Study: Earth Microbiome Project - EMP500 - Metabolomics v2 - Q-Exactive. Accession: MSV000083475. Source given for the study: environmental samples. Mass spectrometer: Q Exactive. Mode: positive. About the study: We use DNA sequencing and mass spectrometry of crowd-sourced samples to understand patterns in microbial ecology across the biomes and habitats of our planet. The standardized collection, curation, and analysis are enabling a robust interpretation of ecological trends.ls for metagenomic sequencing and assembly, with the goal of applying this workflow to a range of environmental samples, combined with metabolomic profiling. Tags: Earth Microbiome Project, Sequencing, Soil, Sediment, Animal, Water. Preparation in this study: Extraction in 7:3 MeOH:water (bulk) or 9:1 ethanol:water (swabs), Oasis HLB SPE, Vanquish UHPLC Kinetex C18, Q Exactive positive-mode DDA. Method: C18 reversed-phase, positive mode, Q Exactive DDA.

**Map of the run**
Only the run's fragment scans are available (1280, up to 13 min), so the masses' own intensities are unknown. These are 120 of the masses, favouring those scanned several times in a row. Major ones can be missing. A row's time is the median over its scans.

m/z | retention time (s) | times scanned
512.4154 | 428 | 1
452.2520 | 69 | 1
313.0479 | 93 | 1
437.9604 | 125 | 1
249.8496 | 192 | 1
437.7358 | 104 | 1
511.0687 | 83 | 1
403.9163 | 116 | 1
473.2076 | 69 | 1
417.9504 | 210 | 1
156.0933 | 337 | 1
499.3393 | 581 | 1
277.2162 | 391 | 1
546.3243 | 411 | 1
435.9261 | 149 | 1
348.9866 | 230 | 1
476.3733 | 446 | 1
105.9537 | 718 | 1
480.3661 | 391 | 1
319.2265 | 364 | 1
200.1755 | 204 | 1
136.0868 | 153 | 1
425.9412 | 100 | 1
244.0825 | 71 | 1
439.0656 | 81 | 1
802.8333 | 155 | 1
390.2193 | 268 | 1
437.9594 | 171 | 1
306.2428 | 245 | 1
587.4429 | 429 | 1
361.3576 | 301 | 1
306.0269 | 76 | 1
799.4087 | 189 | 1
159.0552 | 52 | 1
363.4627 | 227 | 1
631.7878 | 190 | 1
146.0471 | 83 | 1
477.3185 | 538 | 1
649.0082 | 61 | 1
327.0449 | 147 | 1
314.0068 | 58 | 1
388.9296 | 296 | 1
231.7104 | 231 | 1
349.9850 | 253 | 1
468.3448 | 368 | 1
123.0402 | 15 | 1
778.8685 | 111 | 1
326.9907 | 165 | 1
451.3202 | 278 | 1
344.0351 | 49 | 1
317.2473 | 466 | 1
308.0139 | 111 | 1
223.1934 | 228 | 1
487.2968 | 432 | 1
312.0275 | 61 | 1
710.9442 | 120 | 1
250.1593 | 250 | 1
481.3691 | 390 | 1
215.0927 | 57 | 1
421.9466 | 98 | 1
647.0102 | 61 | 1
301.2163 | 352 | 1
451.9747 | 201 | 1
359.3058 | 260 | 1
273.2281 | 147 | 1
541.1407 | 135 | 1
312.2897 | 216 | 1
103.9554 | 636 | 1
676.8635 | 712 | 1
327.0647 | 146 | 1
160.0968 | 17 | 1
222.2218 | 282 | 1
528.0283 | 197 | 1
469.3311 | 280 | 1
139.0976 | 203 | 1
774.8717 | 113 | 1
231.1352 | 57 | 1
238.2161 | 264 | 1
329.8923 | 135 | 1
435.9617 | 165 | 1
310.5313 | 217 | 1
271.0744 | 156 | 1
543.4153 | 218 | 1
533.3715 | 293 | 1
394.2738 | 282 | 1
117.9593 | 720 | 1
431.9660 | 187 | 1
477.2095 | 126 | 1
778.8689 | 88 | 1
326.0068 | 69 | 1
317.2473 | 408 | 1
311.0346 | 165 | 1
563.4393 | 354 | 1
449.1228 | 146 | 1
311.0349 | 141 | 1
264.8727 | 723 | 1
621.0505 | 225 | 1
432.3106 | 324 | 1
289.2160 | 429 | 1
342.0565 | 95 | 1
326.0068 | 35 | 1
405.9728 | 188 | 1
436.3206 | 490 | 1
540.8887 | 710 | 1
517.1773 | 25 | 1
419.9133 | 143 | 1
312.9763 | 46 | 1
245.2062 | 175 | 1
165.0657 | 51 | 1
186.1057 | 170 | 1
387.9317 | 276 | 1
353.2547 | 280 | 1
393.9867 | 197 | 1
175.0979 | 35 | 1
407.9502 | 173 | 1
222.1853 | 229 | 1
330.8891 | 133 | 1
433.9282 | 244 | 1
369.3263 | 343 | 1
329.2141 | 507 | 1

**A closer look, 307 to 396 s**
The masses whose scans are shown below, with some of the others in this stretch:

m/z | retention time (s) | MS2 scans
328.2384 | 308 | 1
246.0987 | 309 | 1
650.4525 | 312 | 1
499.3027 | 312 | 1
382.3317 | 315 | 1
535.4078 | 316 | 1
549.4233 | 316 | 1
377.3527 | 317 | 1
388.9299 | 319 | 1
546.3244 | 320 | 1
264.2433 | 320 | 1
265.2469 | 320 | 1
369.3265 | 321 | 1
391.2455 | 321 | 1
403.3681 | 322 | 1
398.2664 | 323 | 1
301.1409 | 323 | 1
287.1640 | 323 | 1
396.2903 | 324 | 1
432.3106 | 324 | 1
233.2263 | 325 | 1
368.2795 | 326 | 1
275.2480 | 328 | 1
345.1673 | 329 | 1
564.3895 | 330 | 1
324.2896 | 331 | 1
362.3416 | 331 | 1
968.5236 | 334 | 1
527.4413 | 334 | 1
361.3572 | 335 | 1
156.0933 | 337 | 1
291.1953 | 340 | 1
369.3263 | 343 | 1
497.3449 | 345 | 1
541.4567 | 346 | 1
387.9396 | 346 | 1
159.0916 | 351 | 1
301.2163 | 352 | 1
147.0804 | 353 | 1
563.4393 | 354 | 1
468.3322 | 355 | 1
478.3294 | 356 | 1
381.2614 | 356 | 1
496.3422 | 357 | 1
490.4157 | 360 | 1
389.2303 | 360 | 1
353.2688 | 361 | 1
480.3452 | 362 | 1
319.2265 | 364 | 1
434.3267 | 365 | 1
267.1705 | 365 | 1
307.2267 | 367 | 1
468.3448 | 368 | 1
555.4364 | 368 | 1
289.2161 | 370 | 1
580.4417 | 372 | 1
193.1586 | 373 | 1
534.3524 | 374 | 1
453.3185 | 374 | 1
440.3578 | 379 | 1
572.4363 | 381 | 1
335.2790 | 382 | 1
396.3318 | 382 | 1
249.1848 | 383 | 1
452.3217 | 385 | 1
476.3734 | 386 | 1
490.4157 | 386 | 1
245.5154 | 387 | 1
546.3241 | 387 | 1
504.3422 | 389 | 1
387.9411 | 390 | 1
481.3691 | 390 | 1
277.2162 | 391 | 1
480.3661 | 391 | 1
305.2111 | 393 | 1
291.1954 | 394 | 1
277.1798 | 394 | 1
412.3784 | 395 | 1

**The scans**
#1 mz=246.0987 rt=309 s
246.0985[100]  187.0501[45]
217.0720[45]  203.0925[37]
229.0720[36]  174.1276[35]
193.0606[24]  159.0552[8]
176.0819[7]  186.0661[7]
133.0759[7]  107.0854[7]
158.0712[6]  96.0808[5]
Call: Likely formula C11H11N5O2 ([M+H]+, ion C11H12N5O2+).
Annotated peaks:
  m/z 107.0854 C8H11+
  m/z 133.0759 C8H9N2+
  m/z 158.0712 C9H8N3+
  m/z 159.0552 C9H7N2O+
  m/z 176.0819 C9H10N3O+
  m/z 186.0661 C10H8N3O+
  m/z 187.0501 C10H7N2O2+
  m/z 203.0925 C10H11N4O+
  m/z 217.0720 C10H9N4O2+
  m/z 229.0720 C11H9N4O2+
  m/z 246.0985 C11H12N5O2+ precursor
Structure candidates for C11H11N5O2 [M+H]+, most likely first:
  23% N=C1NC(=O)C(=C2CCNC(=O)c3[nH]ccc32)N1
  4% NC1=NC(=C2CNC(=O)c3[nH]ccc3C2)C(=O)N1
  73% something else

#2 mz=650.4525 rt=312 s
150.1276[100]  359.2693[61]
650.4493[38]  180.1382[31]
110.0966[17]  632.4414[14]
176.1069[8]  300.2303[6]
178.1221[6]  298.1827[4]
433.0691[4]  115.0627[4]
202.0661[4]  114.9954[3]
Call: Tentative composition C39H60N3O5+.
Annotated peaks:
  m/z 110.0966 C7H12N+
  m/z 150.1276 C10H16N+
  m/z 176.1069 C11H14NO+
  m/z 178.1221 C11H16NO+
  m/z 180.1382 C11H18NO+
  m/z 359.2693 C22H35N2O2+
  m/z 632.4414 C39H58N3O4+
  m/z 650.4493 C39H60N3O5+ precursor
Structure candidates for C39H59N3O5 [M+H]+, most likely first:
  13% CC1C(O)CCC2CC(C3Cc4cccc(c4)CC4CC5(C)CC(CC#CC(CC(CO)CCC(O)(CC(=O)O)CN5)C3)N4)CCN21
  6% CCCCCC1C=CC(CCCCCC(C(=O)O)C(O)C2CCC3C(Cc4ccnc(N)c4)CC(Cc4ccc[nH]4)C3(O)C2)C(O)C1
  4% CCCCCC1C=CC(CCCCC2CCC(c3ccc[nH]3)C3CC(Cc4ccnc(N)c4)CC3(O)CCC(O)C2C(=O)O)C(O)C1
  77% something else

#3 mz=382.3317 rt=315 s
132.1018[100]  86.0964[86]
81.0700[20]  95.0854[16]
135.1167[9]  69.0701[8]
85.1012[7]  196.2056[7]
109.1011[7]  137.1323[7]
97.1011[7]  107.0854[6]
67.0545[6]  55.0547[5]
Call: Likely formula C23H43NO3 ([M+H]+, ion C23H44NO3+). Class: Carboxylic acids and derivatives.
Annotated peaks:
  m/z 55.0547 C4H7+
  m/z 67.0545 C5H7+
  m/z 69.0701 C5H9+
  m/z 81.0700 C6H9+
  m/z 85.1012 C6H13+
  m/z 86.0964 C5H12N+
  m/z 95.0854 C7H11+
  m/z 97.1011 C7H13+
  m/z 107.0854 C8H11+
  m/z 109.1011 C8H13+
  m/z 132.1018 C6H14NO2+
  m/z 135.1167 C10H15+
  m/z 137.1323 C10H17+
  m/z 196.2056 C13H26N+

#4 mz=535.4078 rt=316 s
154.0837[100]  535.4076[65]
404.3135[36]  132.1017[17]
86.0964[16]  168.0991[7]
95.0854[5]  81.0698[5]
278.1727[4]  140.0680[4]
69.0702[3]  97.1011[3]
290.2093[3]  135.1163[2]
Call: Tentative composition C29H56N2NaO5+.
Annotated peaks:
  m/z 81.0698 C6H9+
  m/z 86.0964 C5H12N+
  m/z 95.0854 C7H11+
  m/z 132.1017 C6H14NO2+
  m/z 154.0837 C6H13NNaO2+
  m/z 168.0991 C7H15NNaO2+
  m/z 404.3135 C23H43NNaO3+
  m/z 535.4076 C29H56N2NaO5+ precursor

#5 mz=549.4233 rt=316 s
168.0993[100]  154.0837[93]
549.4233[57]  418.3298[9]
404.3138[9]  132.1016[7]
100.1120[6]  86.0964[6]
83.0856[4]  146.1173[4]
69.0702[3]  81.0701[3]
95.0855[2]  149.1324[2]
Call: Small ions: 132.1016 C6H14NO2+, 100.1120 C6H14N+, 86.0964 C5H12N+.

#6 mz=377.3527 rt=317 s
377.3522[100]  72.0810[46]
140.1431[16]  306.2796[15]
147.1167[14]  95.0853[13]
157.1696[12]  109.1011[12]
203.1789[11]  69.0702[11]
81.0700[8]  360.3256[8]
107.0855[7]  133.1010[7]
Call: Likely formula C24H44N2O ([M+H]+, ion C24H45N2O+).
Annotated peaks:
  m/z 69.0702 C5H9+
  m/z 72.0810 C4H10N+
  m/z 81.0700 C6H9+
  m/z 95.0853 C7H11+
  m/z 107.0855 C8H11+
  m/z 109.1011 C8H13+
  m/z 133.1010 C10H13+
  m/z 140.1431 C9H18N+
  m/z 147.1167 C11H15+
  m/z 157.1696 C9H21N2+
  m/z 203.1789 C15H23+
  m/z 306.2796 C20H36NO+
  m/z 360.3256 C24H42NO+
  m/z 377.3522 C24H45N2O+ precursor

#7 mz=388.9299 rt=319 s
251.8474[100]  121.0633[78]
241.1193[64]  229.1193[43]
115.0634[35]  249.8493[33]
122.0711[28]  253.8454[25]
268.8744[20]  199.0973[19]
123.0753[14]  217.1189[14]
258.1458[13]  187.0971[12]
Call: Small ions: 122.0711 C6H8N3+.

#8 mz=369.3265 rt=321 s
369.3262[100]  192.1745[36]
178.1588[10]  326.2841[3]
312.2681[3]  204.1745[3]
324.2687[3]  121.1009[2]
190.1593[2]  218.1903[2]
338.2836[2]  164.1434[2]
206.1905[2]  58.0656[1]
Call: Likely formula C25H40N2 ([M+H]+, ion C25H41N2+).
Annotated peaks:
  m/z 121.1009 C9H13+
  m/z 164.1434 C11H18N+
  m/z 178.1588 C12H20N+
  m/z 190.1593 C13H20N+
  m/z 192.1745 C13H22N+
  m/z 204.1745 C14H22N+
  m/z 206.1905 C14H24N+
  m/z 218.1903 C15H24N+
  m/z 312.2681 C22H34N+
  m/z 324.2687 C23H34N+
  m/z 326.2841 C23H36N+
  m/z 338.2836 C24H36N+
  m/z 369.3262 C25H41N2+ precursor
Structure candidates for C25H40N2 [M+H]+, most likely first:
  10% Haliclonadiamine, C1=CC2C(CC3CCCCC32)NCCCNC2CC3CCCCC3C2C=C1
  90% something else

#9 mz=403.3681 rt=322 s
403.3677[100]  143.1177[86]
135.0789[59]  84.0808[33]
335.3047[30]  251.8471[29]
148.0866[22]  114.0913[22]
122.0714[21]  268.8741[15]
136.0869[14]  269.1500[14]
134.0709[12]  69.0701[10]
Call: Likely formula C26H46N2O ([M+H]+, ion C26H47N2O+).

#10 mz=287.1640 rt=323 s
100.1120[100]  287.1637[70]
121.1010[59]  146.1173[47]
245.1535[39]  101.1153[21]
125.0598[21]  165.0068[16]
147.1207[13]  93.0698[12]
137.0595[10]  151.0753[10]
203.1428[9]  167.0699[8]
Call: Tentative composition C18H23O3+.

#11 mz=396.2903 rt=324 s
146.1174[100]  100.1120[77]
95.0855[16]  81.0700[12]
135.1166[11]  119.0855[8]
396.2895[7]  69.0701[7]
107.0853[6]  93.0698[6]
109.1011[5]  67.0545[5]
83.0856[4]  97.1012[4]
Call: Tentative formulas, best first: C26H38NO2+ 0.78. Assuming C26H38NO2+: assigned ions: 146.1174 C7H16NO2+, 135.1166 C10H15+, 119.0855 C9H11+, 109.1011 C8H13+, 107.0853 C8H11+, 100.1120 C6H14N+, 97.1012 C7H13+, 95.0855 C7H11+, 93.0698 C7H9+, 83.0856 C6H11+, 81.0700 C6H9+, 69.0701 C5H9+, 67.0545 C5H7+.

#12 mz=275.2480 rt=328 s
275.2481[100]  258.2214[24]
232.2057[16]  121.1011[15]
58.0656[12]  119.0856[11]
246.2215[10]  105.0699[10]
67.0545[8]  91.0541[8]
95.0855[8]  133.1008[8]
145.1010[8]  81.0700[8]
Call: Likely formula C18H30N2 ([M+H]+, ion C18H31N2+).
Annotated peaks:
  m/z 58.0656 C3H8N+
  m/z 67.0545 C5H7+
  m/z 81.0700 C6H9+
  m/z 91.0541 C7H7+
  m/z 95.0855 C7H11+
  m/z 105.0699 C8H9+
  m/z 119.0856 C9H11+
  m/z 121.1011 C9H13+
  m/z 133.1008 C10H13+
  m/z 145.1010 C11H13+
  m/z 232.2057 C16H26N+
  m/z 246.2215 C17H28N+
  m/z 258.2214 C18H28N+
  m/z 275.2481 C18H31N2+ precursor

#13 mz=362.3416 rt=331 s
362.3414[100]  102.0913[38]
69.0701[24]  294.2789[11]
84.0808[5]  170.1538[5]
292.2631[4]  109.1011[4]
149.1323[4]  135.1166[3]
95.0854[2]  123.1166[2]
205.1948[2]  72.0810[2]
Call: Likely formula C24H43NO ([M+H]+, ion C24H44NO+).
Annotated peaks:
  m/z 69.0701 C5H9+
  m/z 72.0810 C4H10N+
  m/z 84.0808 C5H10N+
  m/z 95.0854 C7H11+
  m/z 102.0913 C5H12NO+
  m/z 109.1011 C8H13+
  m/z 123.1166 C9H15+
  m/z 135.1166 C10H15+
  m/z 149.1323 C11H17+
  m/z 170.1538 C10H20NO+
  m/z 205.1948 C15H25+
  m/z 292.2631 C19H34NO+
  m/z 294.2789 C19H36NO+
  m/z 362.3414 C24H44NO+ precursor

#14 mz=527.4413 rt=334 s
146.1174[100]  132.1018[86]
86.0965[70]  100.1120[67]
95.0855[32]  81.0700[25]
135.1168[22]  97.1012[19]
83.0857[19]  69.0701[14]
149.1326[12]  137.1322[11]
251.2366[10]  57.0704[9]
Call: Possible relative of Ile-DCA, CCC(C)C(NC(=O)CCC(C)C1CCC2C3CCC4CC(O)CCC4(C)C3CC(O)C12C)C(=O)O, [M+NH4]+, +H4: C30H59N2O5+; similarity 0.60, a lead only. Tentative formulas, best first: C30H59N2O5+ 0.87. Assuming C30H59N2O5+: assigned product ions: 251.2366 C17H31O+, 149.1326 C11H17+, 146.1174 C7H16NO2+, 137.1322 C10H17+, 135.1168 C10H15+, 132.1018 C6H14NO2+, 100.1120 C6H14N+, 97.1012 C7H13+, 95.0855 C7H11+, 86.0965 C5H12N+, 83.0857 C6H11+, 81.0700 C6H9+, 69.0701 C5H9+, 57.0704 C4H9+.

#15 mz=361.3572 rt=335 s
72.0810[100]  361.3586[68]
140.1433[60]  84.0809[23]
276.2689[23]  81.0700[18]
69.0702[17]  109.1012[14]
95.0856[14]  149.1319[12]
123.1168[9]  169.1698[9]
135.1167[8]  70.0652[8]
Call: Likely formula C24H44N2 ([M+H]+, ion C24H45N2+).
Annotated peaks:
  m/z 69.0702 C5H9+
  m/z 70.0652 C4H8N+
  m/z 72.0810 C4H10N+
  m/z 81.0700 C6H9+
  m/z 84.0809 C5H10N+
  m/z 95.0856 C7H11+
  m/z 109.1012 C8H13+
  m/z 123.1168 C9H15+
  m/z 135.1167 C10H15+
  m/z 140.1433 C9H18N+
  m/z 149.1319 C11H17+
  m/z 169.1698 C10H21N2+
  m/z 276.2689 C19H34N+
  m/z 361.3586 C24H45N2+ precursor

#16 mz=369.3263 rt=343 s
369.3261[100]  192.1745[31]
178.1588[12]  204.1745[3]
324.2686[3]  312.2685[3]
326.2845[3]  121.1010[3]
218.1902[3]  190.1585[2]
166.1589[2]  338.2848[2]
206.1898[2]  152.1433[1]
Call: Likely formula C25H40N2 ([M+H]+, ion C25H41N2+).
Annotated peaks:
  m/z 121.1010 C9H13+
  m/z 152.1433 C10H18N+
  m/z 166.1589 C11H20N+
  m/z 178.1588 C12H20N+
  m/z 190.1585 C13H20N+
  m/z 192.1745 C13H22N+
  m/z 204.1745 C14H22N+
  m/z 206.1898 C14H24N+
  m/z 218.1902 C15H24N+
  m/z 312.2685 C22H34N+
  m/z 324.2686 C23H34N+
  m/z 326.2845 C23H36N+
  m/z 338.2848 C24H36N+
  m/z 369.3261 C25H41N2+ precursor
Structure candidates for C25H40N2 [M+H]+, most likely first:
  10% Haliclonadiamine, C1=CC2C(CC3CCCCC32)NCCCNC2CC3CCCCC3C2C=C1
  90% something else

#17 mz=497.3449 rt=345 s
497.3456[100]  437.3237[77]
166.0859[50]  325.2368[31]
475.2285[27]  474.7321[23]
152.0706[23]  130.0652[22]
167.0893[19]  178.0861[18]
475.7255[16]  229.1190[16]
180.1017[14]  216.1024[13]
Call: Tentative composition C31H46NO4+. The selected precursor is its M+1 isotope peak.

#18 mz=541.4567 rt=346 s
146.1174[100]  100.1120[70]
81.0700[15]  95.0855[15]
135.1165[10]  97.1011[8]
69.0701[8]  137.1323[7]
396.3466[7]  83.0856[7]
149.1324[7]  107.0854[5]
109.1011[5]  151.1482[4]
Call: Best formula C31H60N2O5 as [M+H]+; not identified further.
Annotated peaks:
  m/z 69.0701 C5H9+
  m/z 81.0700 C6H9+
  m/z 83.0856 C6H11+
  m/z 95.0855 C7H11+
  m/z 97.1011 C7H13+
  m/z 100.1120 C6H14N+
  m/z 107.0854 C8H11+
  m/z 109.1011 C8H13+
  m/z 135.1165 C10H15+
  m/z 137.1323 C10H17+
  m/z 146.1174 C7H16NO2+
  m/z 149.1324 C11H17+
  m/z 151.1482 C11H19+
  m/z 396.3466 C24H46NO3+

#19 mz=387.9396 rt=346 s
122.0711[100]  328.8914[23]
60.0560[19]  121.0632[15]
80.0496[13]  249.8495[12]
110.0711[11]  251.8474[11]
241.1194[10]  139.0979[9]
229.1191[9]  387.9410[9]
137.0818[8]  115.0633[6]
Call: Likely formula C11H11Br2N5O ([M+H]+, ion C11H12Br2N5O+).
Annotated peaks:
  m/z 80.0496 C5H6N+
  m/z 110.0711 C5H8N3+
  m/z 121.0632 C6H7N3+•
  m/z 122.0711 C6H8N3+
  m/z 137.0818 C6H9N4+
  m/z 139.0979 C6H11N4+
  m/z 249.8495 C5H2Br2NO+
  m/z 328.8914 C10H7Br2N2O+
  m/z 387.9410 C11H12Br2N5O+ precursor
Structure candidates for C11H11Br2N5O [M+H]+, most likely first:
  22% NC1=NC2C(=CCCNC(=O)c3cc(Br)c(Br)n32)N1
  21% Dibromophakellin - CASMI2016 Category 1 - Challenge 6, NC1=NC2n3c(cc(Br)c3Br)C(=O)N3CCCC23N1
  6% Oroidin - CASMI2016 Category 1 - Challenge 7, Nc1nc(C=CCNC(=O)c2cc(Br)c(Br)[nH]2)c[nH]1
  51% something else

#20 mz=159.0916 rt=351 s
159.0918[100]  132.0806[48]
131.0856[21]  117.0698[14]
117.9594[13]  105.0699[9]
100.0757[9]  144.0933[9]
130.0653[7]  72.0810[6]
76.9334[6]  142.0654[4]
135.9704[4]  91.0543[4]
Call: Likely formula C10H10N2 ([M+H]+, ion C10H11N2+).
Annotated peaks:
  m/z 91.0543 C7H7+
  m/z 105.0699 C8H9+
  m/z 117.0698 C9H9+
  m/z 130.0653 C9H8N+
  m/z 132.0806 C9H10N+
  m/z 142.0654 C10H8N+
  m/z 159.0918 C10H11N2+ precursor

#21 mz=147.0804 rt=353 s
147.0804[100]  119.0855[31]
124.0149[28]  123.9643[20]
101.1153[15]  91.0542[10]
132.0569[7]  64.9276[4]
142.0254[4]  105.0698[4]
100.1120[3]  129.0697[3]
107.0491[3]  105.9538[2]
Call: Composition C10H11O+; not identified further.

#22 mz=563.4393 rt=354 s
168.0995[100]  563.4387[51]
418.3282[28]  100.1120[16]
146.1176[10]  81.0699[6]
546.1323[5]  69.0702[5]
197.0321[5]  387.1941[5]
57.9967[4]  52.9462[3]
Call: Small ions: 146.1176 C7H16NO2+, 100.1120 C6H14N+, 81.0699 C6H9+.

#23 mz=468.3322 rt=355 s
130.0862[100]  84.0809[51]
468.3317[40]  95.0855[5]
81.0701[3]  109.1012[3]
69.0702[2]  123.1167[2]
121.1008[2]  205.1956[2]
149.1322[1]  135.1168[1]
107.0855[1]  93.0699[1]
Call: Tentative composition C26H46NO6+.
Annotated peaks:
  m/z 84.0809 C5H10N+
  m/z 95.0855 C7H11+
  m/z 130.0862 C6H12NO2+
  m/z 468.3317 C26H46NO6+ precursor

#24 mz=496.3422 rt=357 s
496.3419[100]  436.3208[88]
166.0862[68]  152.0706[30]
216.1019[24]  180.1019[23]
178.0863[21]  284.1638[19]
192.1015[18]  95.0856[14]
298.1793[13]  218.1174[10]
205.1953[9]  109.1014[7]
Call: Composition C31H46NO4+; not identified further.
Annotated peaks:
  m/z 95.0856 C7H11+
  m/z 109.1014 C8H13+
  m/z 152.0706 C8H10NO2+
  m/z 166.0862 C9H12NO2+
  m/z 178.0863 C10H12NO2+
  m/z 180.1019 C10H14NO2+
  m/z 192.1015 C11H14NO2+
  m/z 205.1953 C15H25+
  m/z 216.1019 C13H14NO2+
  m/z 218.1174 C13H16NO2+
  m/z 284.1638 C18H22NO2+
  m/z 298.1793 C19H24NO2+
  m/z 436.3208 C29H42NO2+
  m/z 496.3419 C31H46NO4+ precursor

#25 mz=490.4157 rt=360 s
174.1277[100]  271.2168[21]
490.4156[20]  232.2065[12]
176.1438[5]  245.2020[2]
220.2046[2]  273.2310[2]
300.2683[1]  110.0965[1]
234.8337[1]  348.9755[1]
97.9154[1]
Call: Tentative formulas, best first: C33H52N3+ 0.50. Top candidate: [M+H]+ of C33H51N3. Assuming C33H52N3+: fragments: 271.2168 C18H27N2+, 232.2065 C16H26N+, 176.1438 C12H18N+, 174.1277 C12H16N+.

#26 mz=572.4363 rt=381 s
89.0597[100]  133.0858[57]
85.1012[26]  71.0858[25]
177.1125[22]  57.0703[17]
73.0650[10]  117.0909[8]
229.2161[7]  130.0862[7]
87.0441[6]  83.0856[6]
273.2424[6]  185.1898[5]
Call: Composition C28H62NO10+; not identified further.
Annotated peaks:
  m/z 57.0703 C4H9+
  m/z 71.0858 C5H11+
  m/z 73.0650 C4H9O+
  m/z 83.0856 C6H11+
  m/z 85.1012 C6H13+
  m/z 87.0441 C4H7O2+
  m/z 89.0597 C4H9O2+
  m/z 117.0909 C6H13O2+
  m/z 133.0858 C6H13O3+
  m/z 177.1125 C8H17O4+
  m/z 185.1898 C12H25O+
  m/z 229.2161 C14H29O2+
  m/z 273.2424 C16H33O3+

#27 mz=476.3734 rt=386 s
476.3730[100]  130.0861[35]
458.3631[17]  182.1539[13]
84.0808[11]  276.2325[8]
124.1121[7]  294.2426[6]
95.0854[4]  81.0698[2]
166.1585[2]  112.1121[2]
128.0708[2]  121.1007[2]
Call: Composition C29H50NO4+; not identified further.
Annotated peaks:
  m/z 81.0698 C6H9+
  m/z 84.0808 C5H10N+
  m/z 95.0854 C7H11+
  m/z 112.1121 C7H14N+
  m/z 121.1007 C9H13+
  m/z 124.1121 C8H14N+
  m/z 128.0708 C6H10NO2+
  m/z 130.0861 C6H12NO2+
  m/z 166.1585 C11H20N+
  m/z 182.1539 C11H20NO+
  m/z 276.2325 C18H30NO+
  m/z 294.2426 C18H32NO2+
  m/z 458.3631 C29H48NO3+
  m/z 476.3730 C29H50NO4+ precursor

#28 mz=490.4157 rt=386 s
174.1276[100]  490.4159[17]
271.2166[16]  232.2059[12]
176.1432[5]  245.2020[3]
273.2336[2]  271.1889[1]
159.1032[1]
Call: Tentative formulas, best first: C33H52N3+ 0.31. Small ions: 174.1276 C12H16N+.

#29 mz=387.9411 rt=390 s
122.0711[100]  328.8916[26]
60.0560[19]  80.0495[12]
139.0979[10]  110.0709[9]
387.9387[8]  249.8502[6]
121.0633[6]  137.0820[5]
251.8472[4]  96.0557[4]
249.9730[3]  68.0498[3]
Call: Likely formula C11H11Br2N5O ([M+H]+, ion C11H12Br2N5O+).
Annotated peaks:
  m/z 80.0495 C5H6N+
  m/z 96.0557 C4H6N3+
  m/z 110.0709 C5H8N3+
  m/z 122.0711 C6H8N3+
  m/z 137.0820 C6H9N4+
  m/z 139.0979 C6H11N4+
  m/z 249.8502 C5H2Br2NO+
  m/z 328.8916 C10H7Br2N2O+
  m/z 387.9387 C11H12Br2N5O+ precursor
Structure candidates for C11H11Br2N5O [M+H]+, most likely first:
  22% NC1=NC2C(=CCCNC(=O)c3cc(Br)c(Br)n32)N1
  21% Dibromophakellin - CASMI2016 Category 1 - Challenge 6, NC1=NC2n3c(cc(Br)c3Br)C(=O)N3CCCC23N1
  6% Oroidin - CASMI2016 Category 1 - Challenge 7, Nc1nc(C=CCNC(=O)c2cc(Br)c(Br)[nH]2)c[nH]1
  51% something else

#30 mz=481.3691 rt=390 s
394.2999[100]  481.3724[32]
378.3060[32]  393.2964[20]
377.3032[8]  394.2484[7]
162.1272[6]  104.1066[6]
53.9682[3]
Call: Small ions: 162.1272 C11H16N+, 104.1066 C5H14NO+.

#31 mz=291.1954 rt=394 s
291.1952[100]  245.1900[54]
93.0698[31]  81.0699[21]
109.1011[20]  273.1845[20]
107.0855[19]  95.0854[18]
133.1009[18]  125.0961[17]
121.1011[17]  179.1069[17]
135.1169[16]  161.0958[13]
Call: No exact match. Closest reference: FA 18:3;O ([M+H-H2O]+ 277.2162), shifted by +13.9793 (+O -H2). Ion formula C18H27O3+. The scaffold is a hypothesis.
Annotated peaks:
  m/z 81.0699 C6H9+
  m/z 93.0698 C7H9+
  m/z 95.0854 C7H11+
  m/z 107.0855 C8H11+
  m/z 109.1011 C8H13+
  m/z 121.1011 C9H13+
  m/z 125.0961 C8H13O+
  m/z 133.1009 C10H13+
  m/z 135.1169 C10H15+
  m/z 161.0958 C11H13O+
  m/z 179.1069 C11H15O2+
  m/z 245.1900 C17H25O+
  m/z 291.1952 C18H27O3+ precursor

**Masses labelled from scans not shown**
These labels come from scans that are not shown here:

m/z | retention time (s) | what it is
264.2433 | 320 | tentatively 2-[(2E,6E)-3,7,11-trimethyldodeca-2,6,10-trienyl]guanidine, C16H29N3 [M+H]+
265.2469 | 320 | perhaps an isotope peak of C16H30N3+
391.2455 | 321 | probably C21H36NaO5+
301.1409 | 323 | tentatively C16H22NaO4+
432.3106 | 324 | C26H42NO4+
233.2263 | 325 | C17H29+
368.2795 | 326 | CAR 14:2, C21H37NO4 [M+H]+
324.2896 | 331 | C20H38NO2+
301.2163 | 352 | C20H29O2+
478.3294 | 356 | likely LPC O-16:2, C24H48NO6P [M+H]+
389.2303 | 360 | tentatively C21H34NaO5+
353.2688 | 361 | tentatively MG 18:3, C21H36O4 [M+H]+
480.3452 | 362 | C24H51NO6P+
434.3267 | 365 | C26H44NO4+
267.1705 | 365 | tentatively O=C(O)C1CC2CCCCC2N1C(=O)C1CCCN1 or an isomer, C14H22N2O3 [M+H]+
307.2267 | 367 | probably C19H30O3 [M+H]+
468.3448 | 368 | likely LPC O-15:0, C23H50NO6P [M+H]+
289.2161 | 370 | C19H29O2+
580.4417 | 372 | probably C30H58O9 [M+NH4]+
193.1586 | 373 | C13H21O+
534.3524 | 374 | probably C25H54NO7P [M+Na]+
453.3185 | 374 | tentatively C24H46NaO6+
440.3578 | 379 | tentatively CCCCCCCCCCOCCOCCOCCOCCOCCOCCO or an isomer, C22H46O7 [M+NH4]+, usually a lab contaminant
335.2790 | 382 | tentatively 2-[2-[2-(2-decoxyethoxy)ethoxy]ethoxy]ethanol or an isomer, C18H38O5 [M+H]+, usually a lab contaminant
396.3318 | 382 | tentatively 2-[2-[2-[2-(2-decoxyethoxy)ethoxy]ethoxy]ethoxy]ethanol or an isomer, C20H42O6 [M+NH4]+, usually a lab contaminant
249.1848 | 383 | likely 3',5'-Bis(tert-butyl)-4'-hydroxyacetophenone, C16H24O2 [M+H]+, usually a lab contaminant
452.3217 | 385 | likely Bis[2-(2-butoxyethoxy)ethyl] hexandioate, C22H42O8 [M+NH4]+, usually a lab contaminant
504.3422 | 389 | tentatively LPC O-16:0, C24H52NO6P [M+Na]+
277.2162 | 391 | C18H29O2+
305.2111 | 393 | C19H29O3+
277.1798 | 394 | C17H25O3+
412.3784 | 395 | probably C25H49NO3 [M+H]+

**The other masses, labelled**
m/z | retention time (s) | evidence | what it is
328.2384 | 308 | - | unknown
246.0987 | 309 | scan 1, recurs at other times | probably C11H11N5O2 [M+H]+ (perhaps background, or a peak's tail)
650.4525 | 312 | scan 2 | tentatively C39H60N3O5+
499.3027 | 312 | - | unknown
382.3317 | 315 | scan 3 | probably C23H43NO3 [M+H]+
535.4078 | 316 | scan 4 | tentatively C29H56N2NaO5+
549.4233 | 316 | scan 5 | unknown
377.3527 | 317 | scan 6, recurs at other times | probably C24H44N2O [M+H]+ (perhaps background, or a peak's tail)
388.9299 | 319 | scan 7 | unknown
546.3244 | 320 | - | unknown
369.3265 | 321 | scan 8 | probably C25H40N2 [M+H]+
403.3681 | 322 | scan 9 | probably C26H46N2O [M+H]+
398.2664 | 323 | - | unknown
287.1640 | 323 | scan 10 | tentatively C18H23O3+
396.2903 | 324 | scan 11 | unknown
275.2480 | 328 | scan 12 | probably C18H30N2 [M+H]+
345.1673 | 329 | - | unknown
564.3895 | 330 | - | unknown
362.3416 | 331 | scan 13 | probably C24H43NO [M+H]+
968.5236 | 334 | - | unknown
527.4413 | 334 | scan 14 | unknown
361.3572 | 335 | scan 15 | probably C24H44N2 [M+H]+
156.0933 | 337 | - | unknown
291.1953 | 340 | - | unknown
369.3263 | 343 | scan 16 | probably C25H40N2 [M+H]+
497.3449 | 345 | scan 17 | perhaps an isotope peak of C31H46NO4+
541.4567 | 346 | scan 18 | probably C31H60N2O5 [M+H]+
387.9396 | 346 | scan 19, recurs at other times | probably C11H11Br2N5O [M+H]+ (perhaps background, or a peak's tail)
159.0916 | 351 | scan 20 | probably C10H10N2 [M+H]+
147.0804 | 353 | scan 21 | probably C10H11O+
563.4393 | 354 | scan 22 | unknown
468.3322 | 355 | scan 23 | tentatively C26H46NO6+
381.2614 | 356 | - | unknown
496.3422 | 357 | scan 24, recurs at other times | C31H46NO4+ (perhaps background, or a peak's tail)
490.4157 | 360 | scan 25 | unknown
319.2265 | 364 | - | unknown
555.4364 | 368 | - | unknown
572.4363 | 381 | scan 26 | C28H62NO10+, in a PEG-type series, so probably a contaminant
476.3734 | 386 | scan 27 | C29H50NO4+
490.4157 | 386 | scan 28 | unknown
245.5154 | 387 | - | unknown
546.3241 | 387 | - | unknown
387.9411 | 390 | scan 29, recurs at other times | probably C11H11Br2N5O [M+H]+ (perhaps background, or a peak's tail)
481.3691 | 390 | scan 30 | unknown
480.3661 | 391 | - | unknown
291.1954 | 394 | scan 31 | C18H27O3+